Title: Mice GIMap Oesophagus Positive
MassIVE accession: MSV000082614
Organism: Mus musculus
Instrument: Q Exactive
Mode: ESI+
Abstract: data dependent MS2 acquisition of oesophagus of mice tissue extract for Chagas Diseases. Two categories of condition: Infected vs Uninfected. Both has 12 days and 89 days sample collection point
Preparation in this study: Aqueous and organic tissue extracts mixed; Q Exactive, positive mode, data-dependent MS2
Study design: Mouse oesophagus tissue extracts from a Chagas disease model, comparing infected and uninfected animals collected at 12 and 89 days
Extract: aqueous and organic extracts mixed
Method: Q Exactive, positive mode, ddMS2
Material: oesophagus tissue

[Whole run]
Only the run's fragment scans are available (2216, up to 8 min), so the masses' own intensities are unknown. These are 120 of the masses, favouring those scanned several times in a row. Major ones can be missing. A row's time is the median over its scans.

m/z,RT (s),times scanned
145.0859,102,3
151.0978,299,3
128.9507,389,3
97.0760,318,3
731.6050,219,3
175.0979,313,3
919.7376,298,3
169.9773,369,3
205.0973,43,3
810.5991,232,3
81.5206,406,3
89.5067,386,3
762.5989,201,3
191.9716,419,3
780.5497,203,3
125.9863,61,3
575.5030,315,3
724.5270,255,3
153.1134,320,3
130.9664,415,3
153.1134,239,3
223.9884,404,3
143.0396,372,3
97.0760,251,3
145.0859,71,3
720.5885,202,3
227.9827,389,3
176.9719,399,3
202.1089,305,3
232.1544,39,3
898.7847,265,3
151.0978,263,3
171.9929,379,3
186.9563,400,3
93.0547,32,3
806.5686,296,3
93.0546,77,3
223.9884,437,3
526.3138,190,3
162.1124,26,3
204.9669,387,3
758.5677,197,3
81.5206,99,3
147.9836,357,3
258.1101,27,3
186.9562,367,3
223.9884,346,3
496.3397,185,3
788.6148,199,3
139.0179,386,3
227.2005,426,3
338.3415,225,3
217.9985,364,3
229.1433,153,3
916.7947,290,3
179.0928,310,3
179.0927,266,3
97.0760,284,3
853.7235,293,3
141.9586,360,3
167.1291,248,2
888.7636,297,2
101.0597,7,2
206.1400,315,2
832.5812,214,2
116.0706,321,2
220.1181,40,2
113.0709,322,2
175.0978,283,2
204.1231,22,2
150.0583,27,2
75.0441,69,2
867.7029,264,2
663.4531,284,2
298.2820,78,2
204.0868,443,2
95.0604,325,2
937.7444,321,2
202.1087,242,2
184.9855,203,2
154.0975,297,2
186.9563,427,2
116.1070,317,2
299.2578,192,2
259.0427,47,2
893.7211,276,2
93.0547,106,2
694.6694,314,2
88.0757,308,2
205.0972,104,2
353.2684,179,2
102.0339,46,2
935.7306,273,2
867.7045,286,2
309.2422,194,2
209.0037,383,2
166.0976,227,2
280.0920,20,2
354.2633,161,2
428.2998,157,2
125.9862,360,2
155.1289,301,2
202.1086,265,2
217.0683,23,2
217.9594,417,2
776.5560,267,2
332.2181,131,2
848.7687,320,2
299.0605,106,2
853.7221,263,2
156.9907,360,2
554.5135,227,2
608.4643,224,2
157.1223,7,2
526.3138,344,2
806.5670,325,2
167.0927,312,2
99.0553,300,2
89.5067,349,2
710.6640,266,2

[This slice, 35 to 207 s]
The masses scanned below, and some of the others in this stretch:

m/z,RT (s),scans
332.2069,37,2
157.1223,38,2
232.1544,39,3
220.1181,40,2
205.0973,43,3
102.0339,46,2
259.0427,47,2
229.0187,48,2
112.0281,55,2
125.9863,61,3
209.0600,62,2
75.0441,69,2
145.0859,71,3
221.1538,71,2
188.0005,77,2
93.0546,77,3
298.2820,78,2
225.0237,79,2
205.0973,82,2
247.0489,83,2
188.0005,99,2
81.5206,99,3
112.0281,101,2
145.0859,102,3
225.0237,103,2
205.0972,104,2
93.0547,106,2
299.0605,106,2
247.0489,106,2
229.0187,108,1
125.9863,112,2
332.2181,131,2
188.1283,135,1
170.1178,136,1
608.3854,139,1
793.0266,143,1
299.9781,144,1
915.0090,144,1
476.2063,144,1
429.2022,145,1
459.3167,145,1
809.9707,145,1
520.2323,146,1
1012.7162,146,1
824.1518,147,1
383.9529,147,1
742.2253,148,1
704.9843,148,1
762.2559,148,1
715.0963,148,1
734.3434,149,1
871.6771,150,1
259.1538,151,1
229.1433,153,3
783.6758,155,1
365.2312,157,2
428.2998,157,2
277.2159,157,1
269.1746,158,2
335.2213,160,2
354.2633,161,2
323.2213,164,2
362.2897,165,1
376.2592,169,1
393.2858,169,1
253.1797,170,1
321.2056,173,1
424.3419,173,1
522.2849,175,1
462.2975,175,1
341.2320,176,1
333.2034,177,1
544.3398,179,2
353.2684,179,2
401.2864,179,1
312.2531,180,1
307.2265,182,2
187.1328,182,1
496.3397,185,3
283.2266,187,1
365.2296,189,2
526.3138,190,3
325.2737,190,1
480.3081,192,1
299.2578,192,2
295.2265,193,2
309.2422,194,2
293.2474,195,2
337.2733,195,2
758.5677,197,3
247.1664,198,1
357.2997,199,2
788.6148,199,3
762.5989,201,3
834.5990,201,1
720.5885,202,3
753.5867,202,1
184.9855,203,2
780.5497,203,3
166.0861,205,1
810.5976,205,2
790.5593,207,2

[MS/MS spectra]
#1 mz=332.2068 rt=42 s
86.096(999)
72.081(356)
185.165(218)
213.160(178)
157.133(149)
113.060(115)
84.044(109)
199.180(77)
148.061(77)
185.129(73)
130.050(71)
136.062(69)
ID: Tentative composition C16H30NO6+. This scan alone may not settle the call. Confidence 0.69.
Peak formulas, by exact mass: 148.061 C5H10NO4+ | 130.050 C5H8NO3+ | 113.060 C6H9O2+ | 86.096 C5H12N+ | 84.044 C4H6NO+ | 72.081 C4H10N+

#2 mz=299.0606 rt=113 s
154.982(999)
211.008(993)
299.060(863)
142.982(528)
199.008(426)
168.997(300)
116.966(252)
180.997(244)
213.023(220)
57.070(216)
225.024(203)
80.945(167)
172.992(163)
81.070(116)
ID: Level 4: C9H14O11 | [M+H]+.
Peak formulas, by exact mass: 299.060 precursor | 225.024 C6H9O9+ (C3H6O2 lost) | 213.023 C5H9O9+ (C4H6O2 lost) | 211.008 C5H7O9+ (C4H8O2 lost) | 180.997 C4H5O8+ | 81.070 C6H9+ | 57.070 C4H9+

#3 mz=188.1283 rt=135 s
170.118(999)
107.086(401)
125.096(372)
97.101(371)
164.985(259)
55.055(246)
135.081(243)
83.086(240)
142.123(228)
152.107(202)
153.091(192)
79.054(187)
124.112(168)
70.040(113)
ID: Tentatively 9-amino-9-oxononanoic acid, NC(=O)CCCCCCCC(=O)O (C9H17NO3, [M+H]+). Confidence 0.50. Likely class: Fatty Acyls.
Peak formulas, by exact mass: 170.118 C9H16NO2+ (H2O lost) | 153.091 C9H13O2+ (H2O + NH3 lost) | 152.107 C9H14NO+ (2 H2O lost) | 142.123 C8H16NO+ (CH2O2 lost) | 135.081 C9H11O+ (2 H2O + NH3 lost) | 125.096 C8H13O+ (CH5NO2 lost) | 124.112 C8H14N+ (CH2O2 + H2O lost) | 107.086 C8H11+ | 97.101 C7H13+ (C2H5NO3 lost) | 83.086 C6H11+ | 79.054 C6H7+ | 55.055 C4H7+
Candidates for C9H17NO3 [M+H]+, with the chance of each: 9-amino-9-oxononanoic acid, NC(=O)CCCCCCCC(=O)O (50%) | 8-amino-7-oxononanoic acid, CC(N)C(=O)CCCCCC(=O)O (7%) | 8-amino-2-methyl-8-oxooctanoic acid, CC(CCCCCC(N)=O)C(=O)O (5%) | something else (38%)

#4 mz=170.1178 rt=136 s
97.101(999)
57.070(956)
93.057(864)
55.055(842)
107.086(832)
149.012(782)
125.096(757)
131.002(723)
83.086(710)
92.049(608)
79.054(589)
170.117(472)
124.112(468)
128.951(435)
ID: Elutes with scan 3, and together they fit one molecule, C9H17NO3, as [M+H]+ there and [M+H-H2O]+ here. That would make the ion C9H16NO2+.
Peak formulas, by exact mass: 170.117 precursor | 125.096 C8H13O+ (CH3NO lost) | 124.112 C8H14N+ (CH2O2 lost) | 107.086 C8H11+ (CH5NO2 lost) | 97.101 C7H13+ (C2H3NO2 lost) | 93.057 C6H7N+• | 92.049 C6H6N+ | 83.086 C6H11+ (C3H5NO2 lost) | 79.054 C6H7+ (C3H9NO2 lost) | 57.070 C4H9+ | 55.055 C4H7+

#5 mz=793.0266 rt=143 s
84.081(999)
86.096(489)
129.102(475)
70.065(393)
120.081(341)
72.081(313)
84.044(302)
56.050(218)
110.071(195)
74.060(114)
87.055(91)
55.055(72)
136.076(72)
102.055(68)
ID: Low-mass fragments fit 136.076 C8H10NO+, 129.102 C6H13N2O+, 120.081 C8H10N+, 110.071 C5H8N3+, 102.055 C4H8NO2+, 87.055 C3H7N2O+, 86.096 C5H12N+, 84.081 C5H10N+, 84.044 C4H6NO+, 74.060 C3H8NO+, 72.081 C4H10N+, 70.065 C4H8N+, 56.050 C3H6N+, 55.055 C4H7+. No formula scored well. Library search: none.

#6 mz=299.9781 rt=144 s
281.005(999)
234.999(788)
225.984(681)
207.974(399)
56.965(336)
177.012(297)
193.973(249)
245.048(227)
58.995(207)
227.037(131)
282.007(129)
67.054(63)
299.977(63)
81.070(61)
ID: Low-mass fragments fit 81.070 C6H9+, 67.054 C5H7+. No formula scored well. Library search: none.

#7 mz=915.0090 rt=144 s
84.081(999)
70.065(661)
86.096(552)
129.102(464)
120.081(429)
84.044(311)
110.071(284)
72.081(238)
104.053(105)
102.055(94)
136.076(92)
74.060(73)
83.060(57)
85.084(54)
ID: Low-mass fragments fit 136.076 C8H10NO+, 129.102 C6H13N2O+, 120.081 C8H10N+, 110.071 C5H8N3+, 102.055 C4H8NO2+, 86.096 C5H12N+, 84.081 C5H10N+, 84.044 C4H6NO+, 83.060 C4H7N2+, 74.060 C3H8NO+, 72.081 C4H10N+, 70.065 C4H8N+. No formula scored well. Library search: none.

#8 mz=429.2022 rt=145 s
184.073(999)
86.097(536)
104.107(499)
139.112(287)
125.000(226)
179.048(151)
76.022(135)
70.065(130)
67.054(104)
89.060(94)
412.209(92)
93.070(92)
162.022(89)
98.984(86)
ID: Low-mass fragments fit 139.112 C9H15O+, 104.107 C5H14NO+, 93.070 C7H9+, 89.060 C4H9O2+, 86.097 C5H12N+, 70.065 C4H8N+, 67.054 C5H7+. Candidate ion formulas, none certain: C18H34N2NaO6S+ 0.11. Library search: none.

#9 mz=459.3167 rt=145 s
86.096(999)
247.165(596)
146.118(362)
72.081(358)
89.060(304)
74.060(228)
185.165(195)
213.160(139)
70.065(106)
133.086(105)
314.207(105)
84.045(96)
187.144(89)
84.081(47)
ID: Likely formula C22H42N4O6 ([M+H]+, ion C22H43N4O6+). Confidence 0.90. Likely class: Polypeptides.
Peak formulas, by exact mass: 314.207 C15H28N3O4+ | 247.165 C11H23N2O4+ | 213.160 C11H21N2O2+ | 187.144 C9H19N2O2+ | 185.165 C10H21N2O+ | 146.118 C7H16NO2+ | 86.096 C5H12N+ | 84.081 C5H10N+ | 84.045 C4H6NO+ | 74.060 C3H8NO+ | 72.081 C4H10N+ | 70.065 C4H8N+

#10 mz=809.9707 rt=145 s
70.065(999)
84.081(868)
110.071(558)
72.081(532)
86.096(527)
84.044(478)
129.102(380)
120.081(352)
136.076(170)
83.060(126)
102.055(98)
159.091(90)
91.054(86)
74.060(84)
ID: Low-mass fragments fit 159.091 C10H11N2+, 136.076 C8H10NO+, 129.102 C6H13N2O+, 120.081 C8H10N+, 110.071 C5H8N3+, 102.055 C4H8NO2+, 91.054 C7H7+, 86.096 C5H12N+, 84.081 C5H10N+, 84.044 C4H6NO+, 83.060 C4H7N2+, 74.060 C3H8NO+, 72.081 C4H10N+, 70.065 C4H8N+. No formula scored well. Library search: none.

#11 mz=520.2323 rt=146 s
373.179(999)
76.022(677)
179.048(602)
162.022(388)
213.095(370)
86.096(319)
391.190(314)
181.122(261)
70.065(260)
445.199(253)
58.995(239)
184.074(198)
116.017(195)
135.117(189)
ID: Likely formula C22H37N3O9S ([M+H]+, ion C22H38N3O9S+). Confidence 0.95.
Peak formulas, by exact mass: 445.199 C20H33N2O7S+ (C2H5NO2 lost) | 391.190 C17H31N2O6S+ | 373.179 C17H29N2O5S+ | 213.095 C11H17O2S+ | 181.122 C11H17O2+ | 162.022 C5H8NO3S+ | 135.117 C10H15+ | 116.017 C4H6NOS+ | 86.096 C5H12N+ | 76.022 C2H6NS+ | 70.065 C4H8N+ | 58.995 C2H3S+

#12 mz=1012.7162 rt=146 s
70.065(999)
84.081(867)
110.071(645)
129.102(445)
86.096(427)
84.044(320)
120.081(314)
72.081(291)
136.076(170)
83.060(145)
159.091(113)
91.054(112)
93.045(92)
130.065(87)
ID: Low-mass fragments fit 159.091 C10H11N2+, 136.076 C8H10NO+, 130.065 C9H8N+, 129.102 C6H13N2O+, 120.081 C8H10N+, 110.071 C5H8N3+, 93.045 C5H5N2+, 91.054 C7H7+, 86.096 C5H12N+, 84.081 C5H10N+, 84.044 C4H6NO+, 83.060 C4H7N2+, 72.081 C4H10N+, 70.065 C4H8N+. No formula scored well. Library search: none.

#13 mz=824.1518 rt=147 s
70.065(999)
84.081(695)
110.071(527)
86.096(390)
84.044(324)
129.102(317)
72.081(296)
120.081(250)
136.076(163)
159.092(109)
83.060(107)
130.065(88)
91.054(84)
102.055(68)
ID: Low-mass fragments fit 159.092 C10H11N2+, 136.076 C8H10NO+, 130.065 C9H8N+, 129.102 C6H13N2O+, 120.081 C8H10N+, 110.071 C5H8N3+, 102.055 C4H8NO2+, 91.054 C7H7+, 86.096 C5H12N+, 84.081 C5H10N+, 84.044 C4H6NO+, 83.060 C4H7N2+, 72.081 C4H10N+, 70.065 C4H8N+. No formula scored well. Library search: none.

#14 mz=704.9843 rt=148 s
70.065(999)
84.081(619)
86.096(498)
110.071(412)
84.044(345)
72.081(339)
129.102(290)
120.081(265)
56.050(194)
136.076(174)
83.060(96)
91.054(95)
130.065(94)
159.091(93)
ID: Low-mass fragments fit 159.091 C10H11N2+, 136.076 C8H10NO+, 130.065 C9H8N+, 129.102 C6H13N2O+, 120.081 C8H10N+, 110.071 C5H8N3+, 91.054 C7H7+, 86.096 C5H12N+, 84.081 C5H10N+, 84.044 C4H6NO+, 83.060 C4H7N2+, 72.081 C4H10N+, 70.065 C4H8N+, 56.050 C3H6N+. No formula scored well. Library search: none.

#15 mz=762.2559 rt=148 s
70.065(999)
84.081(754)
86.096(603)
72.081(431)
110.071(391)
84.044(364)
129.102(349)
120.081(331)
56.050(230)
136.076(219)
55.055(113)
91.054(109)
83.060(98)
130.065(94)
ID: Low-mass fragments fit 136.076 C8H10NO+, 130.065 C9H8N+, 129.102 C6H13N2O+, 120.081 C8H10N+, 110.071 C5H8N3+, 91.054 C7H7+, 86.096 C5H12N+, 84.081 C5H10N+, 84.044 C4H6NO+, 83.060 C4H7N2+, 72.081 C4H10N+, 70.065 C4H8N+, 56.050 C3H6N+, 55.055 C4H7+. No formula scored well. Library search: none.

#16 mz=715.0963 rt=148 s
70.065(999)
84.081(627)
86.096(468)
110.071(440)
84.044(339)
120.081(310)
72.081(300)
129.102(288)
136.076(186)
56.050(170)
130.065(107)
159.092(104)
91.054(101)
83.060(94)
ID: Low-mass fragments fit 159.092 C10H11N2+, 136.076 C8H10NO+, 130.065 C9H8N+, 129.102 C6H13N2O+, 120.081 C8H10N+, 110.071 C5H8N3+, 91.054 C7H7+, 86.096 C5H12N+, 84.081 C5H10N+, 84.044 C4H6NO+, 83.060 C4H7N2+, 72.081 C4H10N+, 70.065 C4H8N+, 56.050 C3H6N+. No formula scored well. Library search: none.

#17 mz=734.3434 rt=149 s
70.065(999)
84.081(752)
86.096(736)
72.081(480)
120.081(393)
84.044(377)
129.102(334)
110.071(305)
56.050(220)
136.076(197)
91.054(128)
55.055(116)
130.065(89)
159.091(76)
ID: Low-mass fragments fit 159.091 C10H11N2+, 136.076 C8H10NO+, 130.065 C9H8N+, 129.102 C6H13N2O+, 120.081 C8H10N+, 110.071 C5H8N3+, 91.054 C7H7+, 86.096 C5H12N+, 84.081 C5H10N+, 84.044 C4H6NO+, 72.081 C4H10N+, 70.065 C4H8N+, 56.050 C3H6N+, 55.055 C4H7+. Candidate ion formulas, none certain: C43H48N3O8+ 0.12. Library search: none.

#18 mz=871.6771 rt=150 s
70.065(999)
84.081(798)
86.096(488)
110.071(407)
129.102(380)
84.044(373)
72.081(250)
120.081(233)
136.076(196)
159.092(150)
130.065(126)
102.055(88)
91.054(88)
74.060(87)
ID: Low-mass fragments fit 159.092 C10H11N2+, 136.076 C8H10NO+, 130.065 C9H8N+, 129.102 C6H13N2O+, 120.081 C8H10N+, 110.071 C5H8N3+, 102.055 C4H8NO2+, 91.054 C7H7+, 86.096 C5H12N+, 84.081 C5H10N+, 84.044 C4H6NO+, 74.060 C3H8NO+, 72.081 C4H10N+, 70.065 C4H8N+. No formula scored well. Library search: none.

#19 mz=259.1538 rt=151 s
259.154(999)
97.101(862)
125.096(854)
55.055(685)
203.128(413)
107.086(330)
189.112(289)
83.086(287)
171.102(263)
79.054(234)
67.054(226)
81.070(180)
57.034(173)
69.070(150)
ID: Likely formula C13H22O5 ([M+H]+, ion C13H23O5+). Confidence 0.87.
Peak formulas, by exact mass: 259.154 precursor | 203.128 C10H19O4+ (C3H4O lost) | 189.112 C9H17O4+ (C4H6O lost) | 171.102 C9H15O3+ (C4H8O2 lost) | 125.096 C8H13O+ | 107.086 C8H11+ | 97.101 C7H13+ | 83.086 C6H11+ | 81.070 C6H9+ | 79.054 C6H7+ | 69.070 C5H9+ | 67.054 C5H7+ | 57.034 C3H5O+ | 55.055 C4H7+
Candidates for C13H22O5 [M+H]+, with the chance of each: COC(=O)CCCCCCCC(=O)OCC1CO1 (in silico) (5%) | 9-[(3-methyloxiran-2-yl)methoxy]-9-oxononanoic acid, CC1OC1COC(=O)CCCCCCCC(=O)O (4%) | 10-(oxiran-2-ylmethoxy)-10-oxodecanoic acid, O=C(O)CCCCCCCCC(=O)OCC1CO1 (3%) | something else (88%)

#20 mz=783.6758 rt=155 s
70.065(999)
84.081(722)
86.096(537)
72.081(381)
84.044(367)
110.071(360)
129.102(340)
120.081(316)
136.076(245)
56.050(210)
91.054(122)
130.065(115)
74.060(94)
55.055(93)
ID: Low-mass fragments fit 136.076 C8H10NO+, 130.065 C9H8N+, 129.102 C6H13N2O+, 120.081 C8H10N+, 110.071 C5H8N3+, 91.054 C7H7+, 86.096 C5H12N+, 84.081 C5H10N+, 84.044 C4H6NO+, 74.060 C3H8NO+, 72.081 C4H10N+, 70.065 C4H8N+, 56.050 C3H6N+, 55.055 C4H7+. No formula scored well. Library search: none.

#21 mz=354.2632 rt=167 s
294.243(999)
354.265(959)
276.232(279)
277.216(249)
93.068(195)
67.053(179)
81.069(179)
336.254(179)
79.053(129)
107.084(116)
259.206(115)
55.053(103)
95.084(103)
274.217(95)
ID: Tentative composition C20H36NO4+. This ion alone may not settle the call. Confidence 0.87.
Peak formulas, by exact mass: 354.265 precursor | 336.254 C20H34NO3+ (H2O lost) | 294.243 C18H32NO2+ (C2H4O2 lost) | 277.216 C18H29O2+ (C2H7NO2 lost) | 276.232 C18H30NO+ (C2H6O3 lost) | 274.217 C18H28NO+ | 259.206 C18H27O+ | 55.053 C4H7+

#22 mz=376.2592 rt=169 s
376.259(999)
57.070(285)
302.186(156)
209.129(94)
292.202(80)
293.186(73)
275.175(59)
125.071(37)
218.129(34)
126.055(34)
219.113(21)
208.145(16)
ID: The ion is C21H34N3O3+. Confidence 0.97. Likely class: Benzene and substituted derivatives.
Peak formulas, by exact mass: 376.259 precursor | 302.186 C17H24N3O2+ (C4H10O lost) | 293.186 C16H25N2O3+ (C5H9N lost) | 292.202 C16H26N3O2+ (C5H8O lost) | 275.175 C16H23N2O2+ | 219.113 C12H15N2O2+ | 218.129 C12H16N3O+ | 209.129 C11H17N2O2+ | 208.145 C11H18N3O+ | 126.055 C6H8NO2+ | 125.071 C6H9N2O+ | 57.070 C4H9+

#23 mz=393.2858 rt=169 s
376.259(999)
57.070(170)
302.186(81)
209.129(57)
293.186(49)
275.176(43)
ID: Tentatively CC(C)(C)C(=O)Nc1cc(NC(=O)C(C)(C)C)cc(NC(=O)C(C)(C)C)c1 (C21H33N3O3, [M+NH4]+). Confidence 0.59.
Peak formulas, by exact mass: 376.259 C21H34N3O3+ (NH3 lost) | 293.186 C16H25N2O3+ | 275.176 C16H23N2O2+ | 209.129 C11H17N2O2+ | 57.070 C4H9+
Candidates for C21H33N3O3 [M+NH4]+, with the chance of each: CC(C)(C)C(=O)Nc1cc(NC(=O)C(C)(C)C)cc(NC(=O)C(C)(C)C)c1 (59%) | something else (41%)

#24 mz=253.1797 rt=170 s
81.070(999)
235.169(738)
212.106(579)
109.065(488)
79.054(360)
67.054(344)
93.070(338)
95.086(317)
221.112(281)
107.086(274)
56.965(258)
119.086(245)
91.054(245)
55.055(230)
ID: The ion is C15H25O3+. Confidence 1.00.
Peak formulas, by exact mass: 235.169 C15H23O2+ (H2O lost) | 119.086 C9H11+ | 109.065 C7H9O+ | 107.086 C8H11+ | 95.086 C7H11+ | 93.070 C7H9+ | 91.054 C7H7+ | 81.070 C6H9+ | 79.054 C6H7+ | 67.054 C5H7+ | 55.055 C4H7+

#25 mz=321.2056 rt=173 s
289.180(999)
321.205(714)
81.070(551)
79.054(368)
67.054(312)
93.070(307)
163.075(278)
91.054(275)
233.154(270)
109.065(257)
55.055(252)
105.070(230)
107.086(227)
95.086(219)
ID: The ion is C19H29O4+. Confidence 1.00.
Peak formulas, by exact mass: 321.205 precursor | 289.180 C18H25O3+ (CH4O lost) | 233.154 C15H21O2+ (C4H8O2 lost) | 163.075 C10H11O2+ | 109.065 C7H9O+ | 107.086 C8H11+ | 105.070 C8H9+ | 95.086 C7H11+ | 93.070 C7H9+ | 91.054 C7H7+ | 81.070 C6H9+ | 79.054 C6H7+ | 67.054 C5H7+ | 55.055 C4H7+

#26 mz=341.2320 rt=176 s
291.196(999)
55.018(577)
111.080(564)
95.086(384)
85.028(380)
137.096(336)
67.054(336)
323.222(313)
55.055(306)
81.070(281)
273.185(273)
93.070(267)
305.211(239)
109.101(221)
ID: The ion is C19H33O5+. Confidence 0.99.
Peak formulas, by exact mass: 323.222 C19H31O4+ (H2O lost) | 305.211 C19H29O3+ (2 H2O lost) | 291.196 C18H27O3+ | 273.185 C18H25O2+ | 137.096 C9H13O+ | 111.080 C7H11O+ | 109.101 C8H13+ | 95.086 C7H11+ | 93.070 C7H9+ | 85.028 C4H5O2+ | 81.070 C6H9+ | 67.054 C5H7+ | 55.055 C4H7+ | 55.018 C3H3O+

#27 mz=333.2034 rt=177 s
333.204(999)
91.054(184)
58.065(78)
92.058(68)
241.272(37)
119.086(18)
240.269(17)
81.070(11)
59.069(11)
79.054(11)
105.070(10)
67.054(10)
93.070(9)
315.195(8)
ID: Likely formula C18H30O4 ([M+Na]+, ion C18H30NaO4+). Confidence 0.92.
Peak formulas, by exact mass: 333.204 precursor | 119.086 C9H11+ | 105.070 C8H9+ | 93.070 C7H9+ | 91.054 C7H7+ | 81.070 C6H9+ | 79.054 C6H7+ | 67.054 C5H7+

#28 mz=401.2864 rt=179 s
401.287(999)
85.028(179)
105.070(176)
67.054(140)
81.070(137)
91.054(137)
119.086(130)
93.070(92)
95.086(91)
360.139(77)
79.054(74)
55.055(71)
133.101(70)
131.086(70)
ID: Tentative composition C18H37N6O4+. The call may need more than this one scan. Confidence 0.54.
Peak formulas, by exact mass: 401.287 precursor | 133.101 C10H13+ | 131.086 C10H11+ | 119.086 C9H11+ | 105.070 C8H9+ | 95.086 C7H11+ | 93.070 C7H9+ | 91.054 C7H7+ | 85.028 C4H5O2+ | 81.070 C6H9+ | 79.054 C6H7+ | 67.054 C5H7+ | 55.055 C4H7+

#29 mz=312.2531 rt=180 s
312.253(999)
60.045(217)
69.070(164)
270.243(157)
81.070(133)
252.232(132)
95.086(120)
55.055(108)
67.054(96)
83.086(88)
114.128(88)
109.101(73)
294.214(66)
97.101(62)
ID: The ion is C18H34NO3+. Confidence 0.99.
Peak formulas, by exact mass: 312.253 precursor | 270.243 C16H32NO2+ (C2H2O lost) | 252.232 C16H30NO+ (C2H4O2 lost) | 114.128 C7H16N+ | 109.101 C8H13+ | 97.101 C7H13+ | 95.086 C7H11+ | 83.086 C6H11+ | 81.070 C6H9+ | 69.070 C5H9+ | 67.054 C5H7+ | 60.045 C2H6NO+ | 55.055 C4H7+

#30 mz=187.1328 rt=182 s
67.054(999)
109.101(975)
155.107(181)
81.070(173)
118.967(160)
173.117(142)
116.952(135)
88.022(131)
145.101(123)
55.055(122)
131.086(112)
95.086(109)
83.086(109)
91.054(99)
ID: Likely formula C10H18O3 ([M+H]+, ion C10H19O3+). Confidence 0.87.
Peak formulas, by exact mass: 173.117 C9H17O3+ (CH2 lost) | 155.107 C9H15O2+ (CH4O lost) | 109.101 C8H13+ (C2H6O3 lost) | 95.086 C7H11+ (C3H8O3 lost) | 91.054 C7H7+ | 83.086 C6H11+ | 81.070 C6H9+ | 67.054 C5H7+ | 55.055 C4H7+
Candidates for C10H18O3 [M+H]+, with the chance of each: Methyl 9-oxononanoate, COC(=O)CCCCCCCC=O (6%) | methyl 2-formyloctanoate, CCCCCCC(C=O)C(=O)OC (4%) | something else (90%)

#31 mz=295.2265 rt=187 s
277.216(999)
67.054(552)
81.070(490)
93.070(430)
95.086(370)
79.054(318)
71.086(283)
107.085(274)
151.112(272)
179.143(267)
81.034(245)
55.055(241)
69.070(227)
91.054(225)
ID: Likely formula C18H30O3 ([M+H]+, ion C18H31O3+). Confidence 0.98.
Peak formulas, by exact mass: 277.216 C18H29O2+ (H2O lost) | 179.143 C12H19O+ | 151.112 C10H15O+ | 107.085 C8H11+ | 95.086 C7H11+ | 93.070 C7H9+ | 91.054 C7H7+ | 81.070 C6H9+ | 81.034 C5H5O+ | 79.054 C6H7+ | 71.086 C5H11+ | 69.070 C5H9+ | 67.054 C5H7+ | 55.055 C4H7+

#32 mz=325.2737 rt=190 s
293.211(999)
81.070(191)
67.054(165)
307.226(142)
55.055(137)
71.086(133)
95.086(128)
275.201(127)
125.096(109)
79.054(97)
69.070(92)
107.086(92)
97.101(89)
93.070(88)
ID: The ion is C20H37O3+. Much of the strong signal is not assigned to this ion.

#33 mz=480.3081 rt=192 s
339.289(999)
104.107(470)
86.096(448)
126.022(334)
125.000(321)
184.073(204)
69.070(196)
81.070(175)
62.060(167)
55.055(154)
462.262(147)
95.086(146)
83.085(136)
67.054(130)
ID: The ion is C23H47NO7P+. Confidence 1.00.
Peak formulas, by exact mass: 339.289 C21H39O3+ | 184.073 C5H15NO4P+ | 125.000 C2H6O4P+ | 104.107 C5H14NO+ | 95.086 C7H11+ | 86.096 C5H12N+ | 83.085 C6H11+ | 81.070 C6H9+ | 69.070 C5H9+ | 67.054 C5H7+ | 62.060 C2H8NO+ | 55.055 C4H7+

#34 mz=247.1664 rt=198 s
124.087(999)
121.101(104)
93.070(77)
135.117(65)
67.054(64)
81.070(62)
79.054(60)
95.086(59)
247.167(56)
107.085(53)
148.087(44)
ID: The ion is C12H19N6+. Confidence 0.98.
Peak formulas, by exact mass: 247.167 precursor | 148.087 C8H10N3+ (C4H9N3 lost) | 124.087 C6H10N3+ | 107.085 C8H11+ | 95.086 C7H11+ | 93.070 C7H9+ | 81.070 C6H9+ | 79.054 C6H7+ | 67.054 C5H7+

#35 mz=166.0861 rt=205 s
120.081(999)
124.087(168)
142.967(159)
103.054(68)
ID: The ion is C9H12NO2+. Confidence 1.00.
Peak formulas, by exact mass: 120.081 C8H10N+ (CH2O2 lost) | 103.054 C8H7+ (CH5NO2 lost)

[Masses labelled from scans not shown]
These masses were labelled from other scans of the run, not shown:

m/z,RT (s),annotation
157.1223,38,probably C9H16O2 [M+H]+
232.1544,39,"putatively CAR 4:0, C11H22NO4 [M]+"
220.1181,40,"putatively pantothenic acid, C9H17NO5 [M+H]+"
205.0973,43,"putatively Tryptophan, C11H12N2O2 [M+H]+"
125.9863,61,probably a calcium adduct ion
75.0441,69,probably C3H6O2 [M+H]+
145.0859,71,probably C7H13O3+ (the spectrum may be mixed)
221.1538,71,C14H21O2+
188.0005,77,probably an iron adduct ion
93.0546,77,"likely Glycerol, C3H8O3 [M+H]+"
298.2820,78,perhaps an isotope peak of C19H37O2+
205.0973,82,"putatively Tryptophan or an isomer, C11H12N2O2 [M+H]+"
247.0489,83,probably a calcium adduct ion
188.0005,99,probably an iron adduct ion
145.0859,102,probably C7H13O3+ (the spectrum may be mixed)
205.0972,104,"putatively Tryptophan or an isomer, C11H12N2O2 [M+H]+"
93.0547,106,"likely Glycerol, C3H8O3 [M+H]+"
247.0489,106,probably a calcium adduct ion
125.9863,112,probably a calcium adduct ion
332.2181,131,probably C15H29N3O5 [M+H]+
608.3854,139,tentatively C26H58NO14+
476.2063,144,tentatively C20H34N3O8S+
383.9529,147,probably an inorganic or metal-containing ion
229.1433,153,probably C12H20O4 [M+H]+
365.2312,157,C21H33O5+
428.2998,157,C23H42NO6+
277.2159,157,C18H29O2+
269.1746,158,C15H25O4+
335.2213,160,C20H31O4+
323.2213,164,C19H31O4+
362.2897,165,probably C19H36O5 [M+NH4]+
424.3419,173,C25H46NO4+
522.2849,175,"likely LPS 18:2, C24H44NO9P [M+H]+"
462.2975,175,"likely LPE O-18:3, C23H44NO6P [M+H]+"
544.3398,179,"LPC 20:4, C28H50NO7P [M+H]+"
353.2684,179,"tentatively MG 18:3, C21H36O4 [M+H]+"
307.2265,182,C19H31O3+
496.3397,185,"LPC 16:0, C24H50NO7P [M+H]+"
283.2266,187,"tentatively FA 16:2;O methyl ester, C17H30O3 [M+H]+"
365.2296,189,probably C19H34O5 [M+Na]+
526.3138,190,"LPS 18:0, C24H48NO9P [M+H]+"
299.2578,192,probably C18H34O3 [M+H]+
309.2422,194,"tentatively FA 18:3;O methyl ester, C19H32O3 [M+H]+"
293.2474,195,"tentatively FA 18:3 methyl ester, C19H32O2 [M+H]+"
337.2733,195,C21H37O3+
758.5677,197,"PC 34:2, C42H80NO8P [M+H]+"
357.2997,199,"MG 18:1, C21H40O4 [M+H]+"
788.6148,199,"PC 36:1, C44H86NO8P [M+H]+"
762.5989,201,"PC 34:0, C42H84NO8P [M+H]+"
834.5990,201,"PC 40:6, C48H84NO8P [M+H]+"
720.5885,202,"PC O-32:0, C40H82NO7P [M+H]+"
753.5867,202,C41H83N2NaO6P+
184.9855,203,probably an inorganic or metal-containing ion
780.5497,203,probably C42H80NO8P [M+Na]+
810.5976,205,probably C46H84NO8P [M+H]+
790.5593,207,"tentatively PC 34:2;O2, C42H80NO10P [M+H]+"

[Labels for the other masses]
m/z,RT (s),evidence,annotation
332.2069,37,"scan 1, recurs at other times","tentatively C16H30NO6+ (perhaps background, or a peak's tail)"
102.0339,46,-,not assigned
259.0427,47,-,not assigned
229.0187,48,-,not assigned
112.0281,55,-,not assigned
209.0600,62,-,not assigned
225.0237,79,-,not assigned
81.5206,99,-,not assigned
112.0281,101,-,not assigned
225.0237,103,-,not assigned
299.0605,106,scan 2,probably C9H14O11 [M+H]+
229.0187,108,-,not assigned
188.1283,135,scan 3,"tentatively 9-amino-9-oxononanoic acid, C9H17NO3 [M+H]+"
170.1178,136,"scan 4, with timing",probably [M+H-H2O]+ of the molecule that gives 188.1283 (tentatively 9-amino-9-oxononanoic acid)
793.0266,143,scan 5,not assigned
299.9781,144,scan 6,not assigned
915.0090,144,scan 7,not assigned
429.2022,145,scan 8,not assigned
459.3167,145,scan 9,probably C22H42N4O6 [M+H]+
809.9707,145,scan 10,not assigned
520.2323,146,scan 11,probably C22H37N3O9S [M+H]+
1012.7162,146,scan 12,not assigned
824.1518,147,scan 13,not assigned
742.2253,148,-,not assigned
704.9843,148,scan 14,not assigned
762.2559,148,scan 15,not assigned
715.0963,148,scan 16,not assigned
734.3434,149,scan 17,not assigned
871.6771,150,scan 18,not assigned
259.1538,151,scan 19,probably C13H22O5 [M+H]+
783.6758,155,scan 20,not assigned
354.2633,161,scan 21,tentatively C20H36NO4+
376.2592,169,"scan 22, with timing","probably [M+H]+ of the molecule that gives 393.2858 (C21H33N3O3), usually a lab contaminant"
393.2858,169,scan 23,"tentatively CC(C)(C)C(=O)Nc1cc(NC(=O)C(C)(C)C)cc(NC(=O)C(C)(C)C)c1, C21H33N3O3 [M+NH4]+, usually a lab contaminant"
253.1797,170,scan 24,C15H25O3+
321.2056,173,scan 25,C19H29O4+
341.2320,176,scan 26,C19H33O5+
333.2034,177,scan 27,probably C18H30O4 [M+Na]+
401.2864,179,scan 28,tentatively C18H37N6O4+
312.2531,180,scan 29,C18H34NO3+
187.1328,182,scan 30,probably C10H18O3 [M+H]+
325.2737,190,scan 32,probably C20H37O3+ (the spectrum may be mixed)
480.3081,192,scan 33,C23H47NO7P+
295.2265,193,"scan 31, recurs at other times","probably C18H30O3 [M+H]+ (perhaps background, or a peak's tail)"
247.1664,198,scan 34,C12H19N6+
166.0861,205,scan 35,C9H12NO2+

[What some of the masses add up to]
- At 135 s, 2 masses probably come from one molecule, tentatively 9-amino-9-oxononanoic acid (C9H17NO3): 188.1283 [M+H]+ and 170.1178 [M+H-H2O]+.
- At 169 s, 2 masses probably come from one molecule, tentatively CC(C)(C)C(=O)Nc1cc(NC(=O)C(C)(C)C)cc(NC(=O)C(C)(C)C)c1 (C21H33N3O3), usually a lab contaminant: 393.2858 [M+NH4]+ and 376.2592 [M+H]+.